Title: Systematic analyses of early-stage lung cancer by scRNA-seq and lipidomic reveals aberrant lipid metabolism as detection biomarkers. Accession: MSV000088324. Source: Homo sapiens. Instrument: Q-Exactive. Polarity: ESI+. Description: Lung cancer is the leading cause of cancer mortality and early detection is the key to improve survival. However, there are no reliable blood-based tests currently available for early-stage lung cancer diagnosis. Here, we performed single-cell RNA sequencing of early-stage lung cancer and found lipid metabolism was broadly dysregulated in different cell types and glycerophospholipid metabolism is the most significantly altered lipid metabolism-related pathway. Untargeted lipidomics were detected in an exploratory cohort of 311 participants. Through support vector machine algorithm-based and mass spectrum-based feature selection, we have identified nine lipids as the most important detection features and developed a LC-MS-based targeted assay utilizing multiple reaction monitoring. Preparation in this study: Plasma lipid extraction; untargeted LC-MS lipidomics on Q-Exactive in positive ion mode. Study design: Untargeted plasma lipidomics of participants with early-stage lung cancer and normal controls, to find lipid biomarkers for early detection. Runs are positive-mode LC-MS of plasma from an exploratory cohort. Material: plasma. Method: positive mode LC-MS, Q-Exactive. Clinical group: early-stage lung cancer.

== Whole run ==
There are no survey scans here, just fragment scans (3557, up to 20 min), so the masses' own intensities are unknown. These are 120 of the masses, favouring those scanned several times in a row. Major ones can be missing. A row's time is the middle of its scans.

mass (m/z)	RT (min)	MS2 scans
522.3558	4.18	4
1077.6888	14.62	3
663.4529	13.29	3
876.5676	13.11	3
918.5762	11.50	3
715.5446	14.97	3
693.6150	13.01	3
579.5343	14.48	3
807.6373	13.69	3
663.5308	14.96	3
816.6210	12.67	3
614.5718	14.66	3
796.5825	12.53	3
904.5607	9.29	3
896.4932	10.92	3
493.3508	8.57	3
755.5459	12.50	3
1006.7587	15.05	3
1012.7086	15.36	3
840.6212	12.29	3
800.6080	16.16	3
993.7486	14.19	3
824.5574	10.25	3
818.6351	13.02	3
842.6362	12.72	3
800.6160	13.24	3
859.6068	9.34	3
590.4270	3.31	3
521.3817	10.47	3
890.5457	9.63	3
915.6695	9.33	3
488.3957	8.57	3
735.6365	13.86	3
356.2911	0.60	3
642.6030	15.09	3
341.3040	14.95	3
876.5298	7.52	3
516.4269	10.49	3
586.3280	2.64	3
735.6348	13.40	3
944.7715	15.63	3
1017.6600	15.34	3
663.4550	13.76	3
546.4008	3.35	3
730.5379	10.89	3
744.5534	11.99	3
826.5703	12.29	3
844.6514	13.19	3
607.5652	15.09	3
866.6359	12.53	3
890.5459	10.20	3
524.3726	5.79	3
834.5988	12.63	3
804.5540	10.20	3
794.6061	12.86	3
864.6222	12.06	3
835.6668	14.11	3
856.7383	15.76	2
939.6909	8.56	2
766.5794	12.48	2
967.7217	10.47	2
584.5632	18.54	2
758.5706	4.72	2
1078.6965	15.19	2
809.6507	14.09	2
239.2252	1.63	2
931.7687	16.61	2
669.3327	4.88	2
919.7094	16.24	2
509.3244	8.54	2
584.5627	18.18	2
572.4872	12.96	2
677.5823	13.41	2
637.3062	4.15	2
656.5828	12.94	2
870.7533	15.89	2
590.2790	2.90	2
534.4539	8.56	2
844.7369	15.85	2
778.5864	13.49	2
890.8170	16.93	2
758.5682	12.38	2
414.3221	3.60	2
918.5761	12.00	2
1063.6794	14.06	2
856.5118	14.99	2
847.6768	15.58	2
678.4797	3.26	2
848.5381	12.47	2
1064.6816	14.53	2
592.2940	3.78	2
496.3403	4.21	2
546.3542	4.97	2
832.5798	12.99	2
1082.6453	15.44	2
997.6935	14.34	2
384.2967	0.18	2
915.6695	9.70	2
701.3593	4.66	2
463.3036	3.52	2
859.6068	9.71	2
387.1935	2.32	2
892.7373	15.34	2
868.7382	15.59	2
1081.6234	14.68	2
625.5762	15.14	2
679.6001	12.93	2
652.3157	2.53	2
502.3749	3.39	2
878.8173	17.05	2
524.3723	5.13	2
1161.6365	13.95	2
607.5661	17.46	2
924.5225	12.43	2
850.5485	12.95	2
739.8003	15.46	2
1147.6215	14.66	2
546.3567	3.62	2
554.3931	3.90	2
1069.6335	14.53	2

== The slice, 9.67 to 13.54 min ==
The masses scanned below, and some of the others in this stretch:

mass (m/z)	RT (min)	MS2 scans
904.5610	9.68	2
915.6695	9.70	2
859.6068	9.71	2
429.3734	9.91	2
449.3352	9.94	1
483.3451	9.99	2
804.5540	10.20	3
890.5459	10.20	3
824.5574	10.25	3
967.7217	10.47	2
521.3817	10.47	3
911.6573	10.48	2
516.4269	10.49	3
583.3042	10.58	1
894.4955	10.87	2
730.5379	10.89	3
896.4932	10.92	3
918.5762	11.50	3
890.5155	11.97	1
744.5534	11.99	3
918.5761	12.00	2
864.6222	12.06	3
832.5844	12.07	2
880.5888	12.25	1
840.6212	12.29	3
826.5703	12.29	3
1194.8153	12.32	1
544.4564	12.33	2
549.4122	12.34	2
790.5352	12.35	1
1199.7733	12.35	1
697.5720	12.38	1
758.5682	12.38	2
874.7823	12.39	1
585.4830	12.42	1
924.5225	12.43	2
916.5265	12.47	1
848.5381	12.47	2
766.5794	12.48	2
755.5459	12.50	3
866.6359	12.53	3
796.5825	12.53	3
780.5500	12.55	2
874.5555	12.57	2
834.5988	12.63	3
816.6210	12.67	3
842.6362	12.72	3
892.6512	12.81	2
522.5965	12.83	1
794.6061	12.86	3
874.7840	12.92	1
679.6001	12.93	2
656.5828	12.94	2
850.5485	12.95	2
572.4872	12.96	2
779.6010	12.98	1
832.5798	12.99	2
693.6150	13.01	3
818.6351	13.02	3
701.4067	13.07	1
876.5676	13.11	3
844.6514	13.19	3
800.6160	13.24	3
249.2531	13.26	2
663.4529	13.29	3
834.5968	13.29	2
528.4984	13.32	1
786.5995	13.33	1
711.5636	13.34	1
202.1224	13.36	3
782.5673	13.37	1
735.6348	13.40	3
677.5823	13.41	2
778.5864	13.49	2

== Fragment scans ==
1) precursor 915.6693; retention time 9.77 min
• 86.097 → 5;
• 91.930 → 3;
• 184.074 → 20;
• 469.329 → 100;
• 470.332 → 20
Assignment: Best ion formula, uncertain: C56H92NaO8+.
Fragment ions: 469.329: C28H46NaO4+

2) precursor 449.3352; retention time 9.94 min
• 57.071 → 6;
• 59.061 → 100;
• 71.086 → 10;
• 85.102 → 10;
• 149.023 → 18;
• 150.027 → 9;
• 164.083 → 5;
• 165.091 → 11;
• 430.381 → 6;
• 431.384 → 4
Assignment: By mass alone: 85.102 C6H13+, 71.086 C5H11+, 59.061 C2H7N2+, 57.071 C4H9+. Ranked ion formulas (unconfirmed): C26H45N2O4+ 0.15.

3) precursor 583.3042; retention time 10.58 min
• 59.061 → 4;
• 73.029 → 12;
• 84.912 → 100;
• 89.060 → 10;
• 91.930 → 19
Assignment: By mass alone: 89.060 C4H9O2+, 73.029 C3H5O2+.

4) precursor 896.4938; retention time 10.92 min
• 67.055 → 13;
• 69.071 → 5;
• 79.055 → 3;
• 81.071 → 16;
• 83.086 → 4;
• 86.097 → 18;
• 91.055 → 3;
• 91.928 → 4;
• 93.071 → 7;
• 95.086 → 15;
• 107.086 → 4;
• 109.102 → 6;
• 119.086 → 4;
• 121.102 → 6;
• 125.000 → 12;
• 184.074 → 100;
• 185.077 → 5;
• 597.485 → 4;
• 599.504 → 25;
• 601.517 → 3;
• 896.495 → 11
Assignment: By mass alone: 121.102 C9H13+, 109.102 C8H13+, 95.086 C7H11+, 93.071 C7H9+, 86.097 C5H12N+, 81.071 C6H9+, 67.055 C5H7+.

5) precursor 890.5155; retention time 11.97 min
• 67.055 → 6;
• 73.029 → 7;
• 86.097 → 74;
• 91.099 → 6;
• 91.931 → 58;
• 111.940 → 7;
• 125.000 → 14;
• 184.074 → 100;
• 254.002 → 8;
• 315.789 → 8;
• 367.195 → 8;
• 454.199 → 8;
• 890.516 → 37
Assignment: By mass alone: 86.097 C5H12N+, 73.029 C3H5O2+, 67.055 C5H7+.

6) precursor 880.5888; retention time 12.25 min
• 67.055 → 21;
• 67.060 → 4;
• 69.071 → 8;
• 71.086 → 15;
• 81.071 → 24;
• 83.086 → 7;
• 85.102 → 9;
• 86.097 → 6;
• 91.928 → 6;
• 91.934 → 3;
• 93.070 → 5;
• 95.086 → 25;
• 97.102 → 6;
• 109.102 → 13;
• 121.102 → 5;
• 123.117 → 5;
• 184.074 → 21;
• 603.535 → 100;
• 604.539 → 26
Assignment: Ion formula C45H87NO13P+; adduct and structure open.
Fragment ions: 67.055: C5H7+; 69.071: C5H9+; 71.086: C5H11+; 81.071: C6H9+; 83.086: C6H11+; 85.102: C6H13+; 93.070: C7H9+; 95.086: C7H11+; 97.102: C7H13+; 109.102: C8H13+; 121.102: C9H13+; 123.117: C9H15+; 184.074: C5H15NO4P+; 603.535: C39H71O4+

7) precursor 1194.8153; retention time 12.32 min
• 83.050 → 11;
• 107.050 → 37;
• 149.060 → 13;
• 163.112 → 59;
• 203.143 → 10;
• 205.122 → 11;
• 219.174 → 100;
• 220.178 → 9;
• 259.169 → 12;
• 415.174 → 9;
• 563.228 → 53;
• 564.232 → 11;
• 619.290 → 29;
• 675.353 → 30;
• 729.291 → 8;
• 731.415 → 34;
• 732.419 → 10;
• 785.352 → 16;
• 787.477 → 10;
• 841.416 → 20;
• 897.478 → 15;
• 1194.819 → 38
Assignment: [M+NH4]+ of C73H108O12, probably Antioxidant 1010, CC(C)(C)c1cc(CCC(=O)OCC(COC(=O)CCc2cc(C(C)(C)C)c(O)c(C(C)(C)C)c2)(COC(=O)CCc2cc(C(C)(C)C)c(O)c(C(C)(C)C)c2)COC(=O)CCc2cc(C(C)(C)C)c(O)c(C(C)(C)C)c2)cc(C(C)(C)C)c1O.
Fragment ions: 83.050: C5H7O+; 107.050: C7H7O+ hydroxybenzyl; 149.060: C9H9O2+; 163.112: C11H15O+; 203.143: C14H19O+; 205.122: C13H17O2+; 219.174: C15H23O+ (*Cc1cc(C(C)(C)C)c(O)c(C(C)(C)C)c1); 259.169: C17H23O2+; 675.353: C40H51O9+; 729.291: C41H45O12+; 731.415: C44H59O9+; 785.352: C45H53O12+; 787.477: C48H67O9+; 841.416: C49H61O12+; 897.478: C53H69O12+; 1194.819: C73H112NO12+ (precursor)
Ranked candidates for C73H108O12 [M+NH4]+: 83% Antioxidant 1010, CC(C)(C)c1cc(CCC(=O)OCC(COC(=O)CCc2cc(C(C)(C)C)c(O)c(C(C)(C)C)c2)(COC(=O)CCc2cc(C(C)(C)C)c(O)c(C(C)(C)C)c2)COC(=O)CCc2cc(C(C)(C)C)c(O)c(C(C)(C)C)c2)cc(C(C)(C)C)c1O; 17% not listed

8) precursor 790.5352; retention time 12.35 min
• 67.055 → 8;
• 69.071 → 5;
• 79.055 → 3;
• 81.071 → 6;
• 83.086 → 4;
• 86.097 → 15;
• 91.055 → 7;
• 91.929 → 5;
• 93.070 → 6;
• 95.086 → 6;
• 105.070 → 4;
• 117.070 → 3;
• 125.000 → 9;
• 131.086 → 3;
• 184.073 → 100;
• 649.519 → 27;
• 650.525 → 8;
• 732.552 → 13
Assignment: Ion formula C45H77NO8P+; adduct and structure open. Class: Glycerophospholipids.
Fragment ions: 67.055: C5H7+; 69.071: C5H9+; 81.071: C6H9+; 86.097: C5H12N+; 91.055: C7H7+; 93.070: C7H9+; 95.086: C7H11+; 125.000: C2H6O4P+; 184.073: C5H15NO4P+

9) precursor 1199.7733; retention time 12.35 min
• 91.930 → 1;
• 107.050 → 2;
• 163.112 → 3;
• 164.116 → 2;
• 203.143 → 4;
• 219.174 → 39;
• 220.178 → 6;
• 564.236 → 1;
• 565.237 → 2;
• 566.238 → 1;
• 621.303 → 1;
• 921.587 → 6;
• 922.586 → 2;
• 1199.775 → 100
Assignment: Elutes with scan 7, and together they fit one molecule, C73H108O12, as [M+NH4]+ there and [M+Na]+ here. Tentatively Antioxidant 1010, CC(C)(C)c1cc(CCC(=O)OCC(COC(=O)CCc2cc(C(C)(C)C)c(O)c(C(C)(C)C)c2)(COC(=O)CCc2cc(C(C)(C)C)c(O)c(C(C)(C)C)c2)COC(=O)CCc2cc(C(C)(C)C)c(O)c(C(C)(C)C)c2)cc(C(C)(C)C)c1O (C73H108O12, [M+Na]+).
Fragment ions: 107.050: C7H7O+; 163.112: C11H15O+; 1199.775: C73H108NaO12+ (precursor)
Ranked candidates for C73H108O12 [M+Na]+: 70% Antioxidant 1010, CC(C)(C)c1cc(CCC(=O)OCC(COC(=O)CCc2cc(C(C)(C)C)c(O)c(C(C)(C)C)c2)(COC(=O)CCc2cc(C(C)(C)C)c(O)c(C(C)(C)C)c2)COC(=O)CCc2cc(C(C)(C)C)c(O)c(C(C)(C)C)c2)cc(C(C)(C)C)c1O; 30% not listed

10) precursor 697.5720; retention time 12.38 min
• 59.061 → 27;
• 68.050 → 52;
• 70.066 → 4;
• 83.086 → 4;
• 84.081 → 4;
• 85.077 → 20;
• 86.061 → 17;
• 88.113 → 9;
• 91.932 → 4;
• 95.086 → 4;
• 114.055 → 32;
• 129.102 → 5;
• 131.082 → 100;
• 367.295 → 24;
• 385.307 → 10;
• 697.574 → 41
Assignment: By mass alone: 131.082 C5H11N2O2+, 114.055 C5H8NO2+, 88.113 C5H14N+, 86.061 C4H8NO+, 85.077 C4H9N2+, 68.050 C4H6N+, 59.061 C2H7N2+. Ranked ion formulas (unconfirmed): C40H77N2O7+ 0.18.

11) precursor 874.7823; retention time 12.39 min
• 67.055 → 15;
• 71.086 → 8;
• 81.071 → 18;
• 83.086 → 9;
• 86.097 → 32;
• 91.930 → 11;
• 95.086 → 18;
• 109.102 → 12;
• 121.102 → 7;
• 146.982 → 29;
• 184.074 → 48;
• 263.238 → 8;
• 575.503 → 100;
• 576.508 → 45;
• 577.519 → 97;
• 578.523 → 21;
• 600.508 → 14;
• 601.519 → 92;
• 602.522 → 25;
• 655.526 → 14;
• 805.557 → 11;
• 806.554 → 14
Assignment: Level 4: C55H104NO6+.
Fragment ions: 67.055: C5H7+; 71.086: C5H11+; 81.071: C6H9+; 83.086: C6H11+; 86.097: C5H12N+; 95.086: C7H11+; 109.102: C8H13+; 121.102: C9H13+; 263.238: C18H31O+; 575.503: C37H67O4+; 577.519: C37H69O4+; 601.519: C39H69O4+

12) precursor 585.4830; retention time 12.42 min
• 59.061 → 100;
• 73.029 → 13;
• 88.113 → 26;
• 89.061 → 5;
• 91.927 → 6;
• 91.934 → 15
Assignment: Ion formula C33H65N2O6+; adduct and structure open. Another ion of the same compound would help confirm this.
Fragment ions: 59.061: C2H7N2+; 73.029: C3H5O2+; 88.113: C5H14N+

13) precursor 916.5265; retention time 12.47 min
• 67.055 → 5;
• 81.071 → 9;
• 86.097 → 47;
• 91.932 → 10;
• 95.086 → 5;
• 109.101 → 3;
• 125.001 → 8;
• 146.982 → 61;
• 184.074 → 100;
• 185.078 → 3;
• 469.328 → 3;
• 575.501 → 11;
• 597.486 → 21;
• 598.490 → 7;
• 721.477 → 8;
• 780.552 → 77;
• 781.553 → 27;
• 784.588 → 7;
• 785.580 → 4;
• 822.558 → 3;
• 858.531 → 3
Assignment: By mass alone: 86.097 C5H12N+, 81.071 C6H9+.

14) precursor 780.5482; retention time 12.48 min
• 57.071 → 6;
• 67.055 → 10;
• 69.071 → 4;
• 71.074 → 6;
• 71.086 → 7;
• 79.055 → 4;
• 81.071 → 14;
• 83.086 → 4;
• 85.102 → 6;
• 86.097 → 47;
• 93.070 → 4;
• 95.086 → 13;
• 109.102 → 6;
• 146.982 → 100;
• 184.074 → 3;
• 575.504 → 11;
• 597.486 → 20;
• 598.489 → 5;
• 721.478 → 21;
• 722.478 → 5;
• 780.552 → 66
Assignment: Ion formula C42H80NNaO8P+; adduct and structure open. Class: Glycerophospholipids.
Fragment ions: 57.071: C4H9+; 67.055: C5H7+; 69.071: C5H9+; 71.086: C5H11+; 79.055: C6H7+; 81.071: C6H9+; 85.102: C6H13+; 86.097: C5H12N+; 95.086: C7H11+; 109.102: C8H13+; 146.982: C2H5NaO4P+; 721.478: C39H71NaO8P+ loss of C3H9N; 722.478: C38H70NNaO8P+ loss of C4H10; 780.552: C42H80NNaO8P+ (precursor)

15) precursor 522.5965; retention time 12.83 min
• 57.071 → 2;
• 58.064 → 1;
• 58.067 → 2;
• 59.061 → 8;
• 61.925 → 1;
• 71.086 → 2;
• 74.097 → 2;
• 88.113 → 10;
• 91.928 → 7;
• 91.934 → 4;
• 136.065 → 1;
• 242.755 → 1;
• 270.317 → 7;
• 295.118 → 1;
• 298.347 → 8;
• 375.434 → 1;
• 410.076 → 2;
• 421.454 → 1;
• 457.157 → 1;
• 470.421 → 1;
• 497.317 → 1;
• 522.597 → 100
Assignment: Ion formula C36H76N+; adduct and structure open.

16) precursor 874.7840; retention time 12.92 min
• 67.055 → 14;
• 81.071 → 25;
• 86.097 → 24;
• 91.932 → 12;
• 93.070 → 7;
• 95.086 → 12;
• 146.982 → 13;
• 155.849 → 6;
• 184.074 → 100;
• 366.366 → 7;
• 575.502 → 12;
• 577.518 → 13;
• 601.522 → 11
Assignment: By mass alone: 95.086 C7H11+, 93.070 C7H9+, 86.097 C5H12N+, 81.071 C6H9+, 67.055 C5H7+.

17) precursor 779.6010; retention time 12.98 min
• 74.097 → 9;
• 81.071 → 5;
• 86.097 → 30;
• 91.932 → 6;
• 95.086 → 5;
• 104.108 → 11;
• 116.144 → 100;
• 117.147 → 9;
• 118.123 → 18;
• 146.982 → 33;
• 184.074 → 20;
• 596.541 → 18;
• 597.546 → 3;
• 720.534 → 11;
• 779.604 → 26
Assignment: Tentatively the lipid SM 38:2;O2 (C43H85N2O6P, [M+Na]+).
Fragment ions: 74.097: C4H12N+; 81.071: C6H9+; 86.097: C5H12N+; 95.086: C7H11+; 104.108: C5H14NO+; 116.144: C7H18N+; 118.123: C6H16NO+; 720.534: C40H76NNaO6P+ loss of C3H9N; 779.604: C43H85N2NaO6P+ (precursor)

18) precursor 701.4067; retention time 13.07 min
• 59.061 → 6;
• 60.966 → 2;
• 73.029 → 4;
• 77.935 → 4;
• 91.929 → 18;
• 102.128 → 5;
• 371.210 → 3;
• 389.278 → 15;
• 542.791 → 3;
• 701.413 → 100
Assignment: By mass alone: 102.128 C6H16N+, 73.029 C3H5O2+, 59.061 C2H7N2+.

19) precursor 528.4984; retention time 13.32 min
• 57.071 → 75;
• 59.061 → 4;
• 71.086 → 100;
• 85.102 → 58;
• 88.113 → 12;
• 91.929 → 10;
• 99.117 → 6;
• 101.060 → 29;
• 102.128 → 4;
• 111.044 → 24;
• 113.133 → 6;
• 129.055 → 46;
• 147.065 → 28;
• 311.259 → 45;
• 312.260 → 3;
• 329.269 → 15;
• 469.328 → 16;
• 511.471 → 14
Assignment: Ion formula C32H66NO4+; adduct and structure open.
Fragment ions: 57.071: C4H9+; 71.086: C5H11+; 85.102: C6H13+; 99.117: C7H15+; 101.060: C5H9O2+; 111.044: C6H7O2+; 113.133: C8H17+; 129.055: C6H9O3+; 147.065: C6H11O4+; 329.269: C19H37O4+; 511.471: C32H63O4+ loss of NH3

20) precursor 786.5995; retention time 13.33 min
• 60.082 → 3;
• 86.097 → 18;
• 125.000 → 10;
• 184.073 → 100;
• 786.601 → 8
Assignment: phosphatidylcholine; PC 36:2; C44H84NO8P; [M+H]+.
Fragment ions: 86.097: C5H12N+; 125.000: C2H6O4P+; 184.073: C5H15NO4P+; 786.601: C44H85NO8P+ (precursor)

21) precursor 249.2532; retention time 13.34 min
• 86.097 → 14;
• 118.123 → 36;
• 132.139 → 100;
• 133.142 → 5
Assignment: By mass alone: 132.139 C7H18NO+, 118.123 C6H16NO+.

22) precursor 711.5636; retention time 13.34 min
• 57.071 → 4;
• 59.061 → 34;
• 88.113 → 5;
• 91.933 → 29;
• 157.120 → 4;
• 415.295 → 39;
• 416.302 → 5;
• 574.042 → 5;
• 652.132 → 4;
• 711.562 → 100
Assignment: By mass alone: 88.113 C5H14N+, 59.061 C2H7N2+, 57.071 C4H9+.

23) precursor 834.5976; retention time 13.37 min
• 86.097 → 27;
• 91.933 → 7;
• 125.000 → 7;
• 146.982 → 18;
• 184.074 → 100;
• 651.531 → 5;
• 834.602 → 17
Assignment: [M+H]+ of PC 40:6, C48H84NO8P.
Fragment ions: 86.097: C5H12N+; 125.000: C2H6O4P+; 184.074: C5H15NO4P+; 834.602: C48H85NO8P+ (precursor)

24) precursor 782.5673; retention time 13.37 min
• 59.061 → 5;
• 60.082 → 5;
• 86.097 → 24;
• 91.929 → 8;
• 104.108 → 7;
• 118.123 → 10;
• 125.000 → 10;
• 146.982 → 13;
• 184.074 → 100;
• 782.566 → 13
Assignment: Ion formula C42H82NNaO8P+; adduct and structure open.
Fragment ions: 60.082: C3H10N+; 86.097: C5H12N+; 104.108: C5H14NO+; 118.123: C6H16NO+; 146.982: C2H5NaO4P+; 782.566: C42H82NNaO8P+ (precursor)

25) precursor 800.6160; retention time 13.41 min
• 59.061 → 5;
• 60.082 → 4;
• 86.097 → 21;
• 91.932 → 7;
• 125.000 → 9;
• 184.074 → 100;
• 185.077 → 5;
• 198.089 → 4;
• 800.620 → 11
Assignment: Ion formula C45H87NO8P+; adduct and structure open.
Fragment ions: 60.082: C3H10N+; 86.097: C5H12N+; 125.000: C2H6O4P+; 184.074: C5H15NO4P+; 198.089: C6H17NO4P+; 800.620: C45H87NO8P+ (precursor)

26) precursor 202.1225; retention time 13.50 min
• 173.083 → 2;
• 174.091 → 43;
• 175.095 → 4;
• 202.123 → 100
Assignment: Ion formula C13H16NO+; adduct and structure open.
Fragment ions: 174.091: C11H12NO+ loss of C2H4; 202.123: C13H16NO+ (precursor)

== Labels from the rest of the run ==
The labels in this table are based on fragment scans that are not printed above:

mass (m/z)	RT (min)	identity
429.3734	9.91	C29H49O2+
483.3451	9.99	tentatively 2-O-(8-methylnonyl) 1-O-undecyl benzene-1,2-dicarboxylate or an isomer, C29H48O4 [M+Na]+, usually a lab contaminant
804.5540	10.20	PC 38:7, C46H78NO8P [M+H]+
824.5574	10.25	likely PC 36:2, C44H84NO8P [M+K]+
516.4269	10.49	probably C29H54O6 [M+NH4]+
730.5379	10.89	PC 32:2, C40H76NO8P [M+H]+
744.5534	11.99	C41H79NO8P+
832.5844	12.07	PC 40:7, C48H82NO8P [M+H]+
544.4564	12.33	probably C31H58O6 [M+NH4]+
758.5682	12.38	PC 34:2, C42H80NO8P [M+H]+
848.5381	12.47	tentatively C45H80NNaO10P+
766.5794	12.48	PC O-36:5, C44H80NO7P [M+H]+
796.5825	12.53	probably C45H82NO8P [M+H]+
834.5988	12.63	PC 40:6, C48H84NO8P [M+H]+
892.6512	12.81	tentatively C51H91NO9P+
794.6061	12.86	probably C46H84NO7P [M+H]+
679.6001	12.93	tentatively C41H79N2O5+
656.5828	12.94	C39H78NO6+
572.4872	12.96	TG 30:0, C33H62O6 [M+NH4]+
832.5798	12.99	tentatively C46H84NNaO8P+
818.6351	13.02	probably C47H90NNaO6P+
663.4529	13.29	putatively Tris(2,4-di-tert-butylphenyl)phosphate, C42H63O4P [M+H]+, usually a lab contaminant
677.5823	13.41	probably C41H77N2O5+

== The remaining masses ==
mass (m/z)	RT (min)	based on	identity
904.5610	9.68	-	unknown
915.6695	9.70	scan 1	tentatively C56H92NaO8+
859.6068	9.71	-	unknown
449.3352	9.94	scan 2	unknown
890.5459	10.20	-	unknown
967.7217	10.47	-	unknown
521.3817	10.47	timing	probably [M+Na]+ of the molecule that gives 516.4269 (C29H54O6)
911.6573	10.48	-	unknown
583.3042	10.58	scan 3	unknown
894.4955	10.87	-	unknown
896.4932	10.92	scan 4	unknown
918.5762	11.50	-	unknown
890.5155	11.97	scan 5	unknown
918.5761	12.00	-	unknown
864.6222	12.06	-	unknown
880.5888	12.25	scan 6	C45H87NO13P+
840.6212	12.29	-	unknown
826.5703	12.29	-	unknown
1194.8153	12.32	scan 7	likely Antioxidant 1010, C73H108O12 [M+NH4]+, usually a lab contaminant
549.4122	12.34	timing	probably [M+Na]+ of the molecule that gives 544.4564 (C31H58O6)
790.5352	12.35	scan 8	C45H77NO8P+
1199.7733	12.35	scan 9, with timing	probably [M+Na]+ of the molecule that gives 1194.8153 (likely Antioxidant 1010), usually a lab contaminant
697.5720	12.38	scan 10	unknown
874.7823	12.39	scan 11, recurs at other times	C55H104NO6+ (perhaps background, or a peak's tail)
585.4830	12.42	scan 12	probably C33H65N2O6+
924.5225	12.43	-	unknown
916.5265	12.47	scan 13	unknown
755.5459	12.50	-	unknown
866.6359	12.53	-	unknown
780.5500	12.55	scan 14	C42H80NNaO8P+
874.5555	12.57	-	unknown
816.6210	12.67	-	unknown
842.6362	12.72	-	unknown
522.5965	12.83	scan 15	probably C36H76N+
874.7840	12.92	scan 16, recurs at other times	unknown (perhaps background, or a peak's tail)
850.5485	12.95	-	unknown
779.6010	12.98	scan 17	tentatively SM 38:2;O2, C43H85N2O6P [M+Na]+
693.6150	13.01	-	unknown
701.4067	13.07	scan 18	unknown
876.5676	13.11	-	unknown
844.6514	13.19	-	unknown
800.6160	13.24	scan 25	C45H87NO8P+
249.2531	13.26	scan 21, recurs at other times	unknown (perhaps background, or a peak's tail)
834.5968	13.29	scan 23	PC 40:6, C48H84NO8P [M+H]+
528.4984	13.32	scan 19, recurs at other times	C32H66NO4+ (perhaps background, or a peak's tail)
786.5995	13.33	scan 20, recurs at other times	PC 36:2, C44H84NO8P [M+H]+ (perhaps background, or a peak's tail)
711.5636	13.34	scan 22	unknown
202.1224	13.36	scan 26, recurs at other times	C13H16NO+ (perhaps background, or a peak's tail)
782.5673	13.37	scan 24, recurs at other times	C42H82NNaO8P+ (perhaps background, or a peak's tail)
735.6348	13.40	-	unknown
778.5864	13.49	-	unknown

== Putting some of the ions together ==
- At 10.49 min, 2 masses probably come from one molecule, C29H54O6: 516.4269 [M+NH4]+ and 521.3817 [M+Na]+.
- At 12.32 min, 2 masses probably come from one molecule, likely Antioxidant 1010 (C73H108O12), usually a lab contaminant: 1194.8153 [M+NH4]+ and 1199.7733 [M+Na]+.
- At 12.33 min, 2 masses probably come from one molecule, C31H58O6: 544.4564 [M+NH4]+ and 549.4122 [M+Na]+.